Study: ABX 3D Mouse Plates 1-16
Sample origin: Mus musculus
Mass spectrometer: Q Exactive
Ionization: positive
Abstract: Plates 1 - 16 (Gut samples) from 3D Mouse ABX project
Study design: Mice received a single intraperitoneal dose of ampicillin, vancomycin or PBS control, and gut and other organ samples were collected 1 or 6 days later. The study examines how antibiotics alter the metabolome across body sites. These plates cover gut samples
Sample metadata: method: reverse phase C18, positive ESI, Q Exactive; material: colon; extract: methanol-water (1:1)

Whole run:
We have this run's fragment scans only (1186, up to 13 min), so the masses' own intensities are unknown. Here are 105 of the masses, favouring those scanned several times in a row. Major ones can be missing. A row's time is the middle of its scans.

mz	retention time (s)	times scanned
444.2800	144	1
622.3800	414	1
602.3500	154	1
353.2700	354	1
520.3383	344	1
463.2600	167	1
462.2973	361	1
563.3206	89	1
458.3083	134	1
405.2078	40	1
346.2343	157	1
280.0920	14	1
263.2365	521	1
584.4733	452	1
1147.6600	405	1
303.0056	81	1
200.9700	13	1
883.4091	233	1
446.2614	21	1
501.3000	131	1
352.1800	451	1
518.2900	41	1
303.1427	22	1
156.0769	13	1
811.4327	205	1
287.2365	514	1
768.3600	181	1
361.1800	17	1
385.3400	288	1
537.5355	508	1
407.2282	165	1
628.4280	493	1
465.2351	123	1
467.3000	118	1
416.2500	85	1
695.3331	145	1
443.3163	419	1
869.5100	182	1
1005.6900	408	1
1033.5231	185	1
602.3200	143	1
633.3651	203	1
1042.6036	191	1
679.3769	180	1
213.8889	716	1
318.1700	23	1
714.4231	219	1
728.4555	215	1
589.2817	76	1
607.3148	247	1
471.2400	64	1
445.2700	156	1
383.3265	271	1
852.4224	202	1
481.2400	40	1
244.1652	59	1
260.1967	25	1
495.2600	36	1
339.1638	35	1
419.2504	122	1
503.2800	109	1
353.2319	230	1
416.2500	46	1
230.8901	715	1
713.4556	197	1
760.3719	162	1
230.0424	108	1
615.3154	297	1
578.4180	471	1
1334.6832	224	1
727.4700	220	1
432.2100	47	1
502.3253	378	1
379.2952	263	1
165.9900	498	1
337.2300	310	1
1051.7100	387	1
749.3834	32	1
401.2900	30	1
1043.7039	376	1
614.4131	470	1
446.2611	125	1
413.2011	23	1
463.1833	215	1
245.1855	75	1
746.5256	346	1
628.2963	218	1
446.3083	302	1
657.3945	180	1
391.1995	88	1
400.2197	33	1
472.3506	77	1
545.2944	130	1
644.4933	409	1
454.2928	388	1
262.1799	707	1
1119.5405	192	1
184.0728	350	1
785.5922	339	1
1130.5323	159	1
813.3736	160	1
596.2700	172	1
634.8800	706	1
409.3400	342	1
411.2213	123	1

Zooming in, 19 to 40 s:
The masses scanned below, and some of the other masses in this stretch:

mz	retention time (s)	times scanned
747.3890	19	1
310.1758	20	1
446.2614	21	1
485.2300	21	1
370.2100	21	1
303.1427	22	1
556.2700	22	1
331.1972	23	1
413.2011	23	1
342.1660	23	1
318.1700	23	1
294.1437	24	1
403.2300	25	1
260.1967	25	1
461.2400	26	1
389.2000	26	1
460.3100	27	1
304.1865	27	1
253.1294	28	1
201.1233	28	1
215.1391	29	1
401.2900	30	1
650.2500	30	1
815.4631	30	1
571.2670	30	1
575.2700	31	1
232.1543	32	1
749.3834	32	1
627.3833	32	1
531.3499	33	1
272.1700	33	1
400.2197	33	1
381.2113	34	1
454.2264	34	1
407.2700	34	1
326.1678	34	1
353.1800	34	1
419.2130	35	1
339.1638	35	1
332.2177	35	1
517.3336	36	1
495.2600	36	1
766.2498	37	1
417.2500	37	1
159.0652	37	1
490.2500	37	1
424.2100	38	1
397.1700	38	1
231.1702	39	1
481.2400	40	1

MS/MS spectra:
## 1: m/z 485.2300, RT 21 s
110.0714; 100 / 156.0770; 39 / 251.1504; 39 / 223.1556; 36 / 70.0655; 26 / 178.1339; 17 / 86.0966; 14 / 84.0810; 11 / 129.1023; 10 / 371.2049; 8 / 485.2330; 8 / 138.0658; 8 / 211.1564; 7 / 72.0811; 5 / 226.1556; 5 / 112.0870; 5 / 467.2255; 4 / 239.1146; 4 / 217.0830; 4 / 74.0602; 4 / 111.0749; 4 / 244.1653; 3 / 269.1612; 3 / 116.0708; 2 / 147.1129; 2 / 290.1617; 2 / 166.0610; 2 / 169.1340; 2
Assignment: Low-mass fragments fit 156.0770 C6H10N3O2+, 138.0658 C6H8N3O+, 112.0870 C5H10N3+, 110.0714 C5H8N3+, 86.0966 C5H12N+, 84.0810 C5H10N+, 72.0811 C4H10N+, 70.0655 C4H8N+.

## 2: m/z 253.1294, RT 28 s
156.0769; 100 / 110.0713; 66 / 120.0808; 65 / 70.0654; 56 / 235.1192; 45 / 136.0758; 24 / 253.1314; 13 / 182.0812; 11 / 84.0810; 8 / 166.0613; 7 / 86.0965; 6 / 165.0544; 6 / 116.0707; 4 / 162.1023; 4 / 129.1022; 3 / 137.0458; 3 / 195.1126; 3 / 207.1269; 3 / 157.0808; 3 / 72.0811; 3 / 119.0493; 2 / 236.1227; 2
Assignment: Ion formula C11H17N4O3+; adduct and structure open. Estimated probability 1.00.
Peak formulas, by exact mass:
- 253.1314 = precursor
- 235.1192 = C11H15N4O2+ (H2O lost)
- 182.0812 = C9H12NO3+ (C2H5N3 lost)
- 166.0613 = C7H8N3O2+ (C4H9NO lost)
- 165.0544 = C9H9O3+ (C2H8N4 lost)
- 156.0769 = C6H10N3O2+ (C5H7NO lost)
- 136.0758 = C8H10NO+
- 120.0808 = C8H10N+
- 110.0713 = C5H8N3+
- 86.0965 = C5H12N+
- 84.0810 = C5H10N+
- 70.0654 = C4H8N+

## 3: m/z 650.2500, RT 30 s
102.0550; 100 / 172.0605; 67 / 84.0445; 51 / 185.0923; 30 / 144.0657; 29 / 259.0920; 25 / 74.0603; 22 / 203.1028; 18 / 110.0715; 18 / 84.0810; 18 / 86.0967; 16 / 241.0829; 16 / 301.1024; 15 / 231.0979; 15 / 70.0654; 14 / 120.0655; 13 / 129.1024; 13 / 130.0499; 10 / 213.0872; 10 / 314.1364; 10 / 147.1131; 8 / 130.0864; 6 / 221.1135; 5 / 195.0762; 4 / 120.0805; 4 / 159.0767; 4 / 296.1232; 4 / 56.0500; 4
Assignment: Likely formula C25H39N5O15 ([M+H]+, ion C25H40N5O15+). Estimated probability 0.95. Class: Polypeptides.
Peak formulas, by exact mass:
- 296.1232 = C13H18N3O5+
- 259.0920 = C10H15N2O6+
- 241.0829 = C10H13N2O5+
- 231.0979 = C9H15N2O5+
- 221.1135 = C8H17N2O5+
- 213.0872 = C9H13N2O4+
- 203.1028 = C8H15N2O4+
- 195.0762 = C9H11N2O3+
- 185.0923 = C8H13N2O3+
- 172.0605 = C7H10NO4+
- 159.0767 = C6H11N2O3+
- 147.1131 = C6H15N2O2+
- 144.0657 = C6H10NO3+
- 130.0864 = C6H12NO2+
- 130.0499 = C5H8NO3+
- 120.0805 = C8H10N+
- 120.0655 = C4H10NO3+
- 110.0715 = C5H8N3+
- 102.0550 = C4H8NO2+
- 86.0967 = C5H12N+
- 84.0810 = C5H10N+
- 84.0445 = C4H6NO+
- 74.0603 = C3H8NO+
- 70.0654 = C4H8N+
- 56.0500 = C3H6N+
Structure candidates for C25H39N5O15 [M+H]+, most likely first:
- CC(=O)NC(CCC(=O)O)C(=O)NC(CCC(=O)O)C(=O)NC(CCC(=O)O)C(=O)NC(C(=O)NC(C(=O)O)C(C)O)C(C)O (in silico): 19%
- other: 81%

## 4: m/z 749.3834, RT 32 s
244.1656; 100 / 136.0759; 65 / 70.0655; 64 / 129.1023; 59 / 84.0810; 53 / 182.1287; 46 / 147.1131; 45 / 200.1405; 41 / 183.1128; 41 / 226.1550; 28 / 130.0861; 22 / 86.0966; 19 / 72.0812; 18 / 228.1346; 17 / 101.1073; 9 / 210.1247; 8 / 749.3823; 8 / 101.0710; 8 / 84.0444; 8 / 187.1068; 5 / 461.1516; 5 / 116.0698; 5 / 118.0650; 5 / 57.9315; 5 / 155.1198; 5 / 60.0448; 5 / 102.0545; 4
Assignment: Likely formula C34H52N8O11 ([M+H]+, ion C34H53N8O11+). Estimated probability 0.97. Class: Polypeptides.
Peak formulas, by exact mass:
- 749.3823 = precursor
- 244.1656 = C11H22N3O3+
- 228.1346 = C10H18N3O3+
- 226.1550 = C11H20N3O2+
- 210.1247 = C10H16N3O2+
- 183.1128 = C9H15N2O2+
- 182.1287 = C9H16N3O+
- 147.1131 = C6H15N2O2+
- 136.0759 = C8H10NO+
- 130.0861 = C6H12NO2+
- 118.0650 = C8H8N+
- 116.0698 = C5H10NO2+
- 102.0545 = C4H8NO2+
- 101.1073 = C5H13N2+
- 101.0710 = C4H9N2O+
- 86.0966 = C5H12N+
- 84.0810 = C5H10N+
- 84.0444 = C4H6NO+
- 72.0812 = C4H10N+
- 70.0655 = C4H8N+
- 60.0448 = C2H6NO+

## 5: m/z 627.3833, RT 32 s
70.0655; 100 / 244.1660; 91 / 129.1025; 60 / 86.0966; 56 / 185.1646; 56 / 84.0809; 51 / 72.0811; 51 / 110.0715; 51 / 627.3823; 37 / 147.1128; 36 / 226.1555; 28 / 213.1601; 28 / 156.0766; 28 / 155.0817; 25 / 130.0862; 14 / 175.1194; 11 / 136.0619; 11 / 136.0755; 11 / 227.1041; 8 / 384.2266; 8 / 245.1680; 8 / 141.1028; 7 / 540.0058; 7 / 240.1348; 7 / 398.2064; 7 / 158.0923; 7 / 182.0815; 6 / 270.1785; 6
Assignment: Likely formula C28H50N8O8 ([M+H]+, ion C28H51N8O8+). Estimated probability 0.78.
Peak formulas, by exact mass:
- 627.3823 = precursor
- 270.1785 = C8H24N5O5+
- 244.1660 = C11H22N3O3+
- 240.1348 = C11H18N3O3+
- 227.1041 = C11H11N6+
- 226.1555 = C11H20N3O2+
- 213.1601 = C11H21N2O2+
- 185.1646 = C10H21N2O+
- 182.0815 = C9H12NO3+
- 175.1194 = C6H15N4O2+
- 158.0923 = C6H12N3O2+
- 156.0766 = C6H10N3O2+
- 155.0817 = C7H11N2O2+
- 147.1128 = C6H15N2O2+
- 141.1028 = C7H13N2O+
- 136.0755 = C8H10NO+
- 136.0619 = C5H6N5+
- 130.0862 = C6H12NO2+
- 110.0715 = C5H8N3+
- 86.0966 = C5H12N+
- 84.0809 = C5H10N+
- 72.0811 = C4H10N+
- 70.0655 = C4H8N+

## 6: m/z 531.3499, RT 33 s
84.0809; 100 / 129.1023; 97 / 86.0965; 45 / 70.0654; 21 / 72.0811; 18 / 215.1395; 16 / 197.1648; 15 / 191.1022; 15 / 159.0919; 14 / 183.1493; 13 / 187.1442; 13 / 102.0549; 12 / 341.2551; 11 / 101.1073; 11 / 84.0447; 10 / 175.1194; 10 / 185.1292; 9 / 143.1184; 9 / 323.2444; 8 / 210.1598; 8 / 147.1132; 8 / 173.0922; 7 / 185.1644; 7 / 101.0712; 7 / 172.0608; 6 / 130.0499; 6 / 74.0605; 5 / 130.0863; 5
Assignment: Likely formula C24H46N6O7 ([M+H]+, ion C24H47N6O7+). Estimated probability 0.80.
Peak formulas, by exact mass:
- 341.2551 = C17H33N4O3+
- 215.1395 = C10H19N2O3+
- 210.1598 = C11H20N3O+
- 197.1648 = C11H21N2O+
- 191.1022 = C7H15N2O4+
- 187.1442 = C9H19N2O2+
- 185.1644 = C10H21N2O+
- 185.1292 = C9H17N2O2+
- 183.1493 = C10H19N2O+
- 175.1194 = C6H15N4O2+
- 173.0922 = C7H13N2O3+
- 172.0608 = C7H10NO4+
- 159.0919 = C10H11N2+
- 147.1132 = C6H15N2O2+
- 143.1184 = C7H15N2O+
- 130.0863 = C6H12NO2+
- 130.0499 = C5H8NO3+
- 102.0549 = C4H8NO2+
- 101.1073 = C5H13N2+
- 101.0712 = C4H9N2O+
- 86.0965 = C5H12N+
- 84.0809 = C5H10N+
- 84.0447 = C4H6NO+
- 74.0605 = C3H8NO+
- 72.0811 = C4H10N+
- 70.0654 = C4H8N+

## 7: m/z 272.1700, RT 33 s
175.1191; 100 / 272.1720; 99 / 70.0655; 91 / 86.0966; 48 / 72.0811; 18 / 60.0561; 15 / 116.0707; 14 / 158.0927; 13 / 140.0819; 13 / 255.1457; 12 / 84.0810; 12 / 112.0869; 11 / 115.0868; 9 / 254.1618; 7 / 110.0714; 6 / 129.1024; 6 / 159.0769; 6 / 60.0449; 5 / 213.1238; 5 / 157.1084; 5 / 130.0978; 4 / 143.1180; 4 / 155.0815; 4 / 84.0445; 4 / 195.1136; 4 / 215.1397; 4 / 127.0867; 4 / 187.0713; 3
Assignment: Low-mass fragments fit 158.0927 C6H12N3O2+, 140.0819 C6H10N3O+, 115.0868 C5H11N2O+, 112.0869 C5H10N3+, 110.0714 C5H8N3+, 86.0966 C5H12N+, 84.0810 C5H10N+, 72.0811 C4H10N+, 70.0655 C4H8N+.

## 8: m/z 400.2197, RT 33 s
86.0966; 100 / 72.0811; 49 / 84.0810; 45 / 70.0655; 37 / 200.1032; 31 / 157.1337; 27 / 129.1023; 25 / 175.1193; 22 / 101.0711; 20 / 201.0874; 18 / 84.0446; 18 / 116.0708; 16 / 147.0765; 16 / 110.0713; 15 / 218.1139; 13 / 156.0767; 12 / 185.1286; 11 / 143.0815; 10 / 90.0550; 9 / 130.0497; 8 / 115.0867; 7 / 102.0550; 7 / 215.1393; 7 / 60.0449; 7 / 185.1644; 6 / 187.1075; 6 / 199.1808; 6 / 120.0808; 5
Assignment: Likely formula C17H29N5O6 ([M+H]+, ion C17H30N5O6+). This scan alone may not settle the call. Estimated probability 0.79.
Peak formulas, by exact mass:
- 218.1139 = C8H16N3O4+
- 215.1393 = C10H19N2O3+
- 201.0874 = C8H13N2O4+
- 200.1032 = C8H14N3O3+
- 199.1808 = C11H23N2O+
- 187.1075 = C8H15N2O3+
- 185.1644 = C10H21N2O+
- 185.1286 = C9H17N2O2+
- 175.1193 = C6H15N4O2+
- 157.1337 = C8H17N2O+
- 156.0767 = C6H10N3O2+
- 147.0765 = C5H11N2O3+
- 143.0815 = C6H11N2O2+
- 130.0497 = C5H8NO3+
- 120.0808 = C8H10N+
- 116.0708 = C5H10NO2+
- 115.0867 = C5H11N2O+
- 110.0713 = C5H8N3+
- 102.0550 = C4H8NO2+
- 101.0711 = C4H9N2O+
- 90.0550 = C3H8NO2+
- 86.0966 = C5H12N+
- 84.0810 = C5H10N+
- 84.0446 = C4H6NO+
- 72.0811 = C4H10N+
- 70.0655 = C4H8N+
- 60.0449 = C2H6NO+

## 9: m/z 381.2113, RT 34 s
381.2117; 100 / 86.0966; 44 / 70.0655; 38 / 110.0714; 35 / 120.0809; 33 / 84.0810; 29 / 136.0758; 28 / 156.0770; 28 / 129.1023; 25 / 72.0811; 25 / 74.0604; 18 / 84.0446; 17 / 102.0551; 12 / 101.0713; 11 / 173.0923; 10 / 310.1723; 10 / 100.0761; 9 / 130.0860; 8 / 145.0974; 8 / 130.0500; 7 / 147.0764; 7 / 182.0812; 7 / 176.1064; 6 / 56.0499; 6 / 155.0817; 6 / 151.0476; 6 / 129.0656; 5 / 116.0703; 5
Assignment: Likely formula C16H30N4O5 ([M+Na]+, ion C16H30N4NaO5+). This ion alone may not settle the call. Estimated probability 0.76.
Peak formulas, by exact mass:
- 381.2117 = precursor
- 182.0812 = C9H12NO3+
- 176.1064 = C11H14NO+
- 173.0923 = C7H13N2O3+
- 156.0770 = C6H10N3O2+
- 155.0817 = C7H11N2O2+
- 151.0476 = C5H8N2NaO2+
- 147.0764 = C5H11N2O3+
- 145.0974 = C6H13N2O2+
- 136.0758 = C8H10NO+
- 130.0860 = C6H12NO2+
- 130.0500 = C5H8NO3+
- 129.0656 = C5H9N2O2+
- 120.0809 = C8H10N+
- 116.0703 = C5H10NO2+
- 110.0714 = C5H8N3+
- 102.0551 = C4H8NO2+
- 101.0713 = C4H9N2O+
- 100.0761 = C5H10NO+
- 86.0966 = C5H12N+
- 84.0810 = C5H10N+
- 84.0446 = C4H6NO+
- 74.0604 = C3H8NO+
- 72.0811 = C4H10N+
- 70.0655 = C4H8N+
- 56.0499 = C3H6N+

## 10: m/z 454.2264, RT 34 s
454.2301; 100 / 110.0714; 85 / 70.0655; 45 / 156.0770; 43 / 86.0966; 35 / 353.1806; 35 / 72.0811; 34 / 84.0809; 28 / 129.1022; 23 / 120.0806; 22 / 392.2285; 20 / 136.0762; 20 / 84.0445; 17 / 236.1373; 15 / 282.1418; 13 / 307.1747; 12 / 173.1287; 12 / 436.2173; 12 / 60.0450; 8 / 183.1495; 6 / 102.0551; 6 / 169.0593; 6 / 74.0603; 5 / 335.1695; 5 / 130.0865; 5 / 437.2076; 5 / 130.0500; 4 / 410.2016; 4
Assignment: Mass differences fit H2O to 436.2173. Low-mass fragments fit 173.1287 C8H17N2O2+, 156.0770 C6H10N3O2+, 136.0762 C8H10NO+, 130.0865 C6H12NO2+, 130.0500 C5H8NO3+, 120.0806 C8H10N+, 110.0714 C5H8N3+, 102.0551 C4H8NO2+, 86.0966 C5H12N+, 84.0809 C5H10N+, 84.0445 C4H6NO+, 74.0603 C3H8NO+, 72.0811 C4H10N+, 70.0655 C4H8N+, 60.0450 C2H6NO+.

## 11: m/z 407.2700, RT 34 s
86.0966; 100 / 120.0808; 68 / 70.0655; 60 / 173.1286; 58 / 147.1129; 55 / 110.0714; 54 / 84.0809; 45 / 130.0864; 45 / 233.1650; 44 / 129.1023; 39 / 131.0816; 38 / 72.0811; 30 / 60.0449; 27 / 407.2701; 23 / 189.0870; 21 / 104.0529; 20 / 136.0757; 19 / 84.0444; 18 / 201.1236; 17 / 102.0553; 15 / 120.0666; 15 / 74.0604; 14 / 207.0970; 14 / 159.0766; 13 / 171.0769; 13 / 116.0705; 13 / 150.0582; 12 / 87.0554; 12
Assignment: Low-mass fragments fit 173.1286 C8H17N2O2+, 171.0769 C7H11N2O3+, 159.0766 C6H11N2O3+, 147.1129 C6H15N2O2+, 136.0757 C8H10NO+, 131.0816 C5H11N2O2+, 130.0864 C6H12NO2+, 120.0808 C8H10N+, 116.0705 C5H10NO2+, 110.0714 C5H8N3+, 102.0553 C4H8NO2+, 87.0554 C3H7N2O+, 86.0966 C5H12N+, 84.0809 C5H10N+, 84.0444 C4H6NO+, 74.0604 C3H8NO+, 72.0811 C4H10N+, 70.0655 C4H8N+, 60.0449 C2H6NO+. Tentative formulas, best first: C26H35N2O2+ 0.10.

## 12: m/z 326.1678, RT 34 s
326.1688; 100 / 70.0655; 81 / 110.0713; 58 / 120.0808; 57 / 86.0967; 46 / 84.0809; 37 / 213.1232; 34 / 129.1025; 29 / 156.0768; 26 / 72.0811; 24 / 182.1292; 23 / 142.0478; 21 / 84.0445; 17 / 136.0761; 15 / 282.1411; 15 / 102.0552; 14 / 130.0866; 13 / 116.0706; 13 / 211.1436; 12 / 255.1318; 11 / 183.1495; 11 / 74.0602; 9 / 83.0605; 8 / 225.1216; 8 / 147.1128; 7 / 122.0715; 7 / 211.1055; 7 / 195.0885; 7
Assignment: Likely formula C13H25N3O5 ([M+Na]+, ion C13H25N3NaO5+). This scan alone may not settle the call. Estimated probability 0.77.
Peak formulas, by exact mass:
- 326.1688 = precursor
- 255.1318 = C10H20N2NaO4+ (C3H5NO lost)
- 225.1216 = C9H18N2NaO3+
- 213.1232 = C10H17N2O3+
- 211.1436 = C11H19N2O2+
- 211.1055 = C8H16N2NaO3+
- 183.1495 = C10H19N2O+
- 182.1292 = C9H16N3O+
- 156.0768 = C6H10N3O2+
- 147.1128 = C6H15N2O2+
- 142.0478 = C4H9NNaO3+
- 136.0761 = C8H10NO+
- 130.0866 = C6H12NO2+
- 122.0715 = C6H8N3+
- 120.0808 = C8H10N+
- 116.0706 = C5H10NO2+
- 110.0713 = C5H8N3+
- 102.0552 = C4H8NO2+
- 86.0967 = C5H12N+
- 84.0809 = C5H10N+
- 84.0445 = C4H6NO+
- 83.0605 = C4H7N2+
- 74.0602 = C3H8NO+
- 72.0811 = C4H10N+
- 70.0655 = C4H8N+

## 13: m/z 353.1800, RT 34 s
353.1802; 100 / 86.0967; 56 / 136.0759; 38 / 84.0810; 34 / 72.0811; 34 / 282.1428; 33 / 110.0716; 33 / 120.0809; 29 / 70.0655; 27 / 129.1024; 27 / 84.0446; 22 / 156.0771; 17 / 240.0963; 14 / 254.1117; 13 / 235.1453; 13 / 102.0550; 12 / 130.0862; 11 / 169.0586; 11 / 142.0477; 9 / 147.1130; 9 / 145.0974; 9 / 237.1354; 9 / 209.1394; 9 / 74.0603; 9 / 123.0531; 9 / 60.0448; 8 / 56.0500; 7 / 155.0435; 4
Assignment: Likely formula C14H26N4O5 ([M+Na]+, ion C14H26N4NaO5+). This ion alone may not settle the call. Estimated probability 0.84.
Peak formulas, by exact mass:
- 353.1802 = precursor
- 282.1428 = C11H21N3NaO4+ (C3H5NO lost)
- 254.1117 = C9H17N3NaO4+ (C5H9NO lost)
- 240.0963 = C8H15N3NaO4+
- 237.1354 = C11H17N4O2+
- 169.0586 = C5H10N2NaO3+
- 156.0771 = C6H10N3O2+
- 155.0435 = C4H8N2NaO3+
- 147.1130 = C6H15N2O2+
- 145.0974 = C6H13N2O2+
- 142.0477 = C4H9NNaO3+
- 136.0759 = C8H10NO+
- 130.0862 = C6H12NO2+
- 123.0531 = C4H8N2NaO+
- 120.0809 = C8H10N+
- 110.0716 = C5H8N3+
- 102.0550 = C4H8NO2+
- 86.0967 = C5H12N+
- 84.0810 = C5H10N+
- 84.0446 = C4H6NO+
- 74.0603 = C3H8NO+
- 72.0811 = C4H10N+
- 70.0655 = C4H8N+
- 60.0448 = C2H6NO+
- 56.0500 = C3H6N+

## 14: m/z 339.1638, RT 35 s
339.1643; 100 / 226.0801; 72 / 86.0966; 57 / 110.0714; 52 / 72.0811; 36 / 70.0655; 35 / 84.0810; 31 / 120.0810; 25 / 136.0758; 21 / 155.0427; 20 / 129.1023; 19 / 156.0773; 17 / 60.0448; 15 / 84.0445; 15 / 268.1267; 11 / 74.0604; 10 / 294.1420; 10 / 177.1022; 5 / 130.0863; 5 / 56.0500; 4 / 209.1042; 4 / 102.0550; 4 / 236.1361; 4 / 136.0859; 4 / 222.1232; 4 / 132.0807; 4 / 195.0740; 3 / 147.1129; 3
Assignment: Tentative composition C13H24N4NaO5+. Estimated probability 0.53.
Peak formulas, by exact mass:
- 339.1643 = precursor
- 294.1420 = C12H21N3NaO4+ (CH3NO lost)
- 268.1267 = C10H19N3NaO4+ (C3H5NO lost)
- 236.1361 = C10H19N3NaO2+
- 226.0801 = C7H13N3NaO4+
- 222.1232 = C11H16N3O2+
- 195.0740 = C7H12N2NaO3+
- 177.1022 = C10H13N2O+
- 156.0773 = C6H10N3O2+
- 155.0427 = C4H8N2NaO3+
- 147.1129 = C6H15N2O2+
- 136.0758 = C8H10NO+
- 132.0807 = C9H10N+
- 130.0863 = C6H12NO2+
- 120.0810 = C8H10N+
- 110.0714 = C5H8N3+
- 102.0550 = C4H8NO2+
- 86.0966 = C5H12N+
- 84.0810 = C5H10N+
- 84.0445 = C4H6NO+
- 74.0604 = C3H8NO+
- 72.0811 = C4H10N+
- 70.0655 = C4H8N+
- 60.0448 = C2H6NO+
- 56.0500 = C3H6N+

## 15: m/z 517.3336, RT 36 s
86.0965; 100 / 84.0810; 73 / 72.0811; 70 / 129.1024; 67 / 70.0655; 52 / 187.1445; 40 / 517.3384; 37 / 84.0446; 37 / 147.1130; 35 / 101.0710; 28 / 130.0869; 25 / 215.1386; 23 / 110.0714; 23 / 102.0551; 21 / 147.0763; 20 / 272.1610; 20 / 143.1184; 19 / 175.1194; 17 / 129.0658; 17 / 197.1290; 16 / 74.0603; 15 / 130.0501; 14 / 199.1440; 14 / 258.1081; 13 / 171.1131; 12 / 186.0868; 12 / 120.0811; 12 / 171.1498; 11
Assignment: Tentative composition C23H45N6O7+. Estimated probability 0.67.
Peak formulas, by exact mass:
- 517.3384 = precursor
- 272.1610 = C12H22N3O4+
- 258.1081 = C10H16N3O5+
- 215.1386 = C10H19N2O3+
- 199.1440 = C10H19N2O2+
- 197.1290 = C10H17N2O2+
- 187.1445 = C9H19N2O2+
- 186.0868 = C7H12N3O3+
- 175.1194 = C6H15N4O2+
- 171.1498 = C9H19N2O+
- 171.1131 = C8H15N2O2+
- 147.1130 = C6H15N2O2+
- 147.0763 = C5H11N2O3+
- 143.1184 = C7H15N2O+
- 130.0869 = C6H12NO2+
- 130.0501 = C5H8NO3+
- 129.0658 = C5H9N2O2+
- 120.0811 = C8H10N+
- 110.0714 = C5H8N3+
- 102.0551 = C4H8NO2+
- 101.0710 = C4H9N2O+
- 86.0965 = C5H12N+
- 84.0810 = C5H10N+
- 84.0446 = C4H6NO+
- 74.0603 = C3H8NO+
- 72.0811 = C4H10N+
- 70.0655 = C4H8N+

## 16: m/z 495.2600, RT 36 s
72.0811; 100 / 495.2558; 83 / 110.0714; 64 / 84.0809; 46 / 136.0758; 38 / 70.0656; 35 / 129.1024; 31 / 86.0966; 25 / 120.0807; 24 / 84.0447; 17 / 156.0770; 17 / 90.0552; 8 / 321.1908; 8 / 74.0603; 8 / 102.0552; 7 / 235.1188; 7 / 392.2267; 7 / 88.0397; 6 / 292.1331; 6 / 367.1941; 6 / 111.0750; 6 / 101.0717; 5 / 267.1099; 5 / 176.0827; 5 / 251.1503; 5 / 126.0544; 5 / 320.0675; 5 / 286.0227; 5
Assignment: Tentative composition C22H40KN4O6+. This ion alone may not settle the call. Estimated probability 0.61.
Peak formulas, by exact mass:
- 495.2558 = precursor
- 251.1503 = C12H19N4O2+
- 156.0770 = C6H10N3O2+
- 136.0758 = C8H10NO+
- 126.0544 = C6H8NO2+
- 120.0807 = C8H10N+
- 110.0714 = C5H8N3+
- 102.0552 = C4H8NO2+
- 101.0717 = C4H9N2O+
- 90.0552 = C3H8NO2+
- 88.0397 = C3H6NO2+
- 86.0966 = C5H12N+
- 84.0809 = C5H10N+
- 84.0447 = C4H6NO+
- 74.0603 = C3H8NO+
- 72.0811 = C4H10N+
- 70.0656 = C4H8N+

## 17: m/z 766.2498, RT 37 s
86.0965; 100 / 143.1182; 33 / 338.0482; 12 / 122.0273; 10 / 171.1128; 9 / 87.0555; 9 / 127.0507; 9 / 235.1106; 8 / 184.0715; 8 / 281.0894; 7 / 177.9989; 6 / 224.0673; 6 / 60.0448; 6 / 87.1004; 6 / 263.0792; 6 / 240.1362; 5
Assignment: Tentative composition C27H44N9O13S2+. Estimated probability 0.73.
Peak formulas, by exact mass:
- 263.0792 = C12H7N8+
- 235.1106 = C9H19N2O3S+
- 184.0715 = C7H10N3O3+
- 171.1128 = C8H15N2O2+
- 143.1182 = C7H15N2O+
- 127.0507 = C5H7N2O2+
- 122.0273 = C3H8NO2S+
- 87.0555 = C3H7N2O+
- 86.0965 = C5H12N+
- 60.0448 = C2H6NO+

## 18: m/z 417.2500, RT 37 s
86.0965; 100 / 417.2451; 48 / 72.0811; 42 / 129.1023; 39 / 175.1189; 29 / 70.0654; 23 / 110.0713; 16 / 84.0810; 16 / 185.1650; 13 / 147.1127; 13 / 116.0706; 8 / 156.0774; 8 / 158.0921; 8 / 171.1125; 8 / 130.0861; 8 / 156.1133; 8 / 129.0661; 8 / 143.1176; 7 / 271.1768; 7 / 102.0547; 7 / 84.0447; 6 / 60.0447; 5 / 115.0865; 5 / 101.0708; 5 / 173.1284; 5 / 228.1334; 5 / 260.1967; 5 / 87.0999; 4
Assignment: Low-mass fragments fit 158.0921 C6H12N3O2+, 156.1133 C7H14N3O+, 147.1127 C6H15N2O2+, 130.0861 C6H12NO2+, 129.0661 C5H9N2O2+, 116.0706 C5H10NO2+, 115.0865 C5H11N2O+, 110.0713 C5H8N3+, 102.0547 C4H8NO2+, 101.0708 C4H9N2O+, 86.0965 C5H12N+, 84.0810 C5H10N+, 84.0447 C4H6NO+, 72.0811 C4H10N+, 70.0654 C4H8N+, 60.0447 C2H6NO+. Tentative formulas, best first: C22H33N4O4+ 0.47.

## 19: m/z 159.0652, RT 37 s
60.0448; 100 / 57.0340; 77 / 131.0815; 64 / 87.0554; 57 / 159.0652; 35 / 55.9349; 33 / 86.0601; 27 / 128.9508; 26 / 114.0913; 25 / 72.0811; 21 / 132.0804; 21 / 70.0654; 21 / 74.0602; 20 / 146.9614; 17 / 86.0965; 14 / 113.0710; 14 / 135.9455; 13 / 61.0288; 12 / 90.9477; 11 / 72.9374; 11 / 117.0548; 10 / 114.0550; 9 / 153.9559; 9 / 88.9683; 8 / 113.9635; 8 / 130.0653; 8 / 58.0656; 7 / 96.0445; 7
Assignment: Low-mass fragments fit 117.0548 C5H9O3+, 114.0550 C5H8NO2+, 113.0710 C5H9N2O+, 96.0445 C5H6NO+, 87.0554 C3H7N2O+, 86.0601 C4H8NO+, 61.0288 C2H5O2+, 57.0340 C3H5O+.

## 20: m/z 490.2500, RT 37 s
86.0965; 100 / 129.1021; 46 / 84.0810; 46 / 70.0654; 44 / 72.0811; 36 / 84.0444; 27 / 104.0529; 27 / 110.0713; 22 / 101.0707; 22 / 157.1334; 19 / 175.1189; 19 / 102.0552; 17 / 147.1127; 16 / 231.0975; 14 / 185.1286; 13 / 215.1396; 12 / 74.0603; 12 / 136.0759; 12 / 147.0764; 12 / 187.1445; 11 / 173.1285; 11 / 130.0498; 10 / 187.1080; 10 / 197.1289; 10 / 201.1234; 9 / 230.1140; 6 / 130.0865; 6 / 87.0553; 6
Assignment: Tentative composition C20H36N5O9+. This scan alone may not settle the call. Estimated probability 0.64.
Peak formulas, by exact mass:
- 231.0975 = C9H15N2O5+
- 230.1140 = C9H16N3O4+
- 215.1396 = C10H19N2O3+
- 201.1234 = C9H17N2O3+
- 197.1289 = C10H17N2O2+
- 187.1445 = C9H19N2O2+
- 187.1080 = C8H15N2O3+
- 185.1286 = C9H17N2O2+
- 175.1189 = C6H15N4O2+
- 173.1285 = C8H17N2O2+
- 157.1334 = C8H17N2O+
- 147.1127 = C6H15N2O2+
- 147.0764 = C5H11N2O3+
- 136.0759 = C8H10NO+
- 130.0865 = C6H12NO2+
- 130.0498 = C5H8NO3+
- 110.0713 = C5H8N3+
- 102.0552 = C4H8NO2+
- 101.0707 = C4H9N2O+
- 87.0553 = C3H7N2O+
- 86.0965 = C5H12N+
- 84.0810 = C5H10N+
- 84.0444 = C4H6NO+
- 74.0603 = C3H8NO+
- 72.0811 = C4H10N+
- 70.0654 = C4H8N+

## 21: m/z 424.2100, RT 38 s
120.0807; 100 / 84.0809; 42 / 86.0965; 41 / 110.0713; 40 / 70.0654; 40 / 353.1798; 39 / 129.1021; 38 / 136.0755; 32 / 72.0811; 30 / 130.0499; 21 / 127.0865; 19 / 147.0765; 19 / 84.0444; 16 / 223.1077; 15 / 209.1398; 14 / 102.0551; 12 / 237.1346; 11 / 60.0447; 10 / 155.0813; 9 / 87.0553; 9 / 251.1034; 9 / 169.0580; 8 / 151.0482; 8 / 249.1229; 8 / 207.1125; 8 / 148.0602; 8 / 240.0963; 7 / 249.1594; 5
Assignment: Low-mass fragments fit 155.0813 C7H11N2O2+, 147.0765 C5H11N2O3+, 130.0499 C5H8NO3+, 127.0865 C6H11N2O+, 120.0807 C8H10N+, 110.0713 C5H8N3+, 102.0551 C4H8NO2+, 87.0553 C3H7N2O+, 86.0965 C5H12N+, 84.0809 C5H10N+, 84.0444 C4H6NO+, 72.0811 C4H10N+, 70.0654 C4H8N+, 60.0447 C2H6NO+.

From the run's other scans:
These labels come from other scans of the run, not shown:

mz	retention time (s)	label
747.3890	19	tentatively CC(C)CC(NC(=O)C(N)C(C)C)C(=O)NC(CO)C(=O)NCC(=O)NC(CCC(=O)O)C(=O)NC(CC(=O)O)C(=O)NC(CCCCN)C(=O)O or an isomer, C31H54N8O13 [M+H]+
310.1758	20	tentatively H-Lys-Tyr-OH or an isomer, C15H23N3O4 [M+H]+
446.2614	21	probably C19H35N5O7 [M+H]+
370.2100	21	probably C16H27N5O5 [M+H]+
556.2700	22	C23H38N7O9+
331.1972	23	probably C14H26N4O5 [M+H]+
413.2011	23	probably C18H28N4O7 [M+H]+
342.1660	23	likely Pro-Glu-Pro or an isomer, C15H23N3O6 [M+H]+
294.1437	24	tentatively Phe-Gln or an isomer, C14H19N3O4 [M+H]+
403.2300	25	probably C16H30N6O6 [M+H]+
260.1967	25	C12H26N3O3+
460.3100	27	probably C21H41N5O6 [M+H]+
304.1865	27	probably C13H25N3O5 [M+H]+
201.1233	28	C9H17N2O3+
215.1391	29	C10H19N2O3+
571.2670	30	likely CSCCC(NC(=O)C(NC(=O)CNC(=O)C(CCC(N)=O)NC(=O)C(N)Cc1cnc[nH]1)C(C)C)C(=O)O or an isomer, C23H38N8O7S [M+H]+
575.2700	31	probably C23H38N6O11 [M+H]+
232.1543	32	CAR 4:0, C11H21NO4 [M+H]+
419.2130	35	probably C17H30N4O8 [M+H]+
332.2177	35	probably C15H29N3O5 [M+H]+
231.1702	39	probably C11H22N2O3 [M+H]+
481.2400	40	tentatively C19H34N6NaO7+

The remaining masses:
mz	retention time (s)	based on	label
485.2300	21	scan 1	unlabelled
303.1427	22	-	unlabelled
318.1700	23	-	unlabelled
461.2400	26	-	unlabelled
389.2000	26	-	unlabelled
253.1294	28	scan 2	C11H17N4O3+
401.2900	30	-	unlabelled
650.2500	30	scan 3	probably C25H39N5O15 [M+H]+
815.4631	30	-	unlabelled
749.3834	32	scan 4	probably C34H52N8O11 [M+H]+
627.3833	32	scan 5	probably C28H50N8O8 [M+H]+
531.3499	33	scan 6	probably C24H46N6O7 [M+H]+
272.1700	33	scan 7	unlabelled
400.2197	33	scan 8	probably C17H29N5O6 [M+H]+
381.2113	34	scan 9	probably C16H30N4O5 [M+Na]+
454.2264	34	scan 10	unlabelled
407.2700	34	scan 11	unlabelled
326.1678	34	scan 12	probably C13H25N3O5 [M+Na]+
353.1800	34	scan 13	probably C14H26N4O5 [M+Na]+
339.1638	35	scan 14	tentatively C13H24N4NaO5+
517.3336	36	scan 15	tentatively C23H45N6O7+
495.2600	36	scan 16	tentatively C22H40KN4O6+
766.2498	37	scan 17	tentatively C27H44N9O13S2+
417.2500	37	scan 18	unlabelled
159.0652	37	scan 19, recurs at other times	unlabelled (perhaps background, or a peak's tail)
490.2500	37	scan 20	tentatively C20H36N5O9+
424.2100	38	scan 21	unlabelled
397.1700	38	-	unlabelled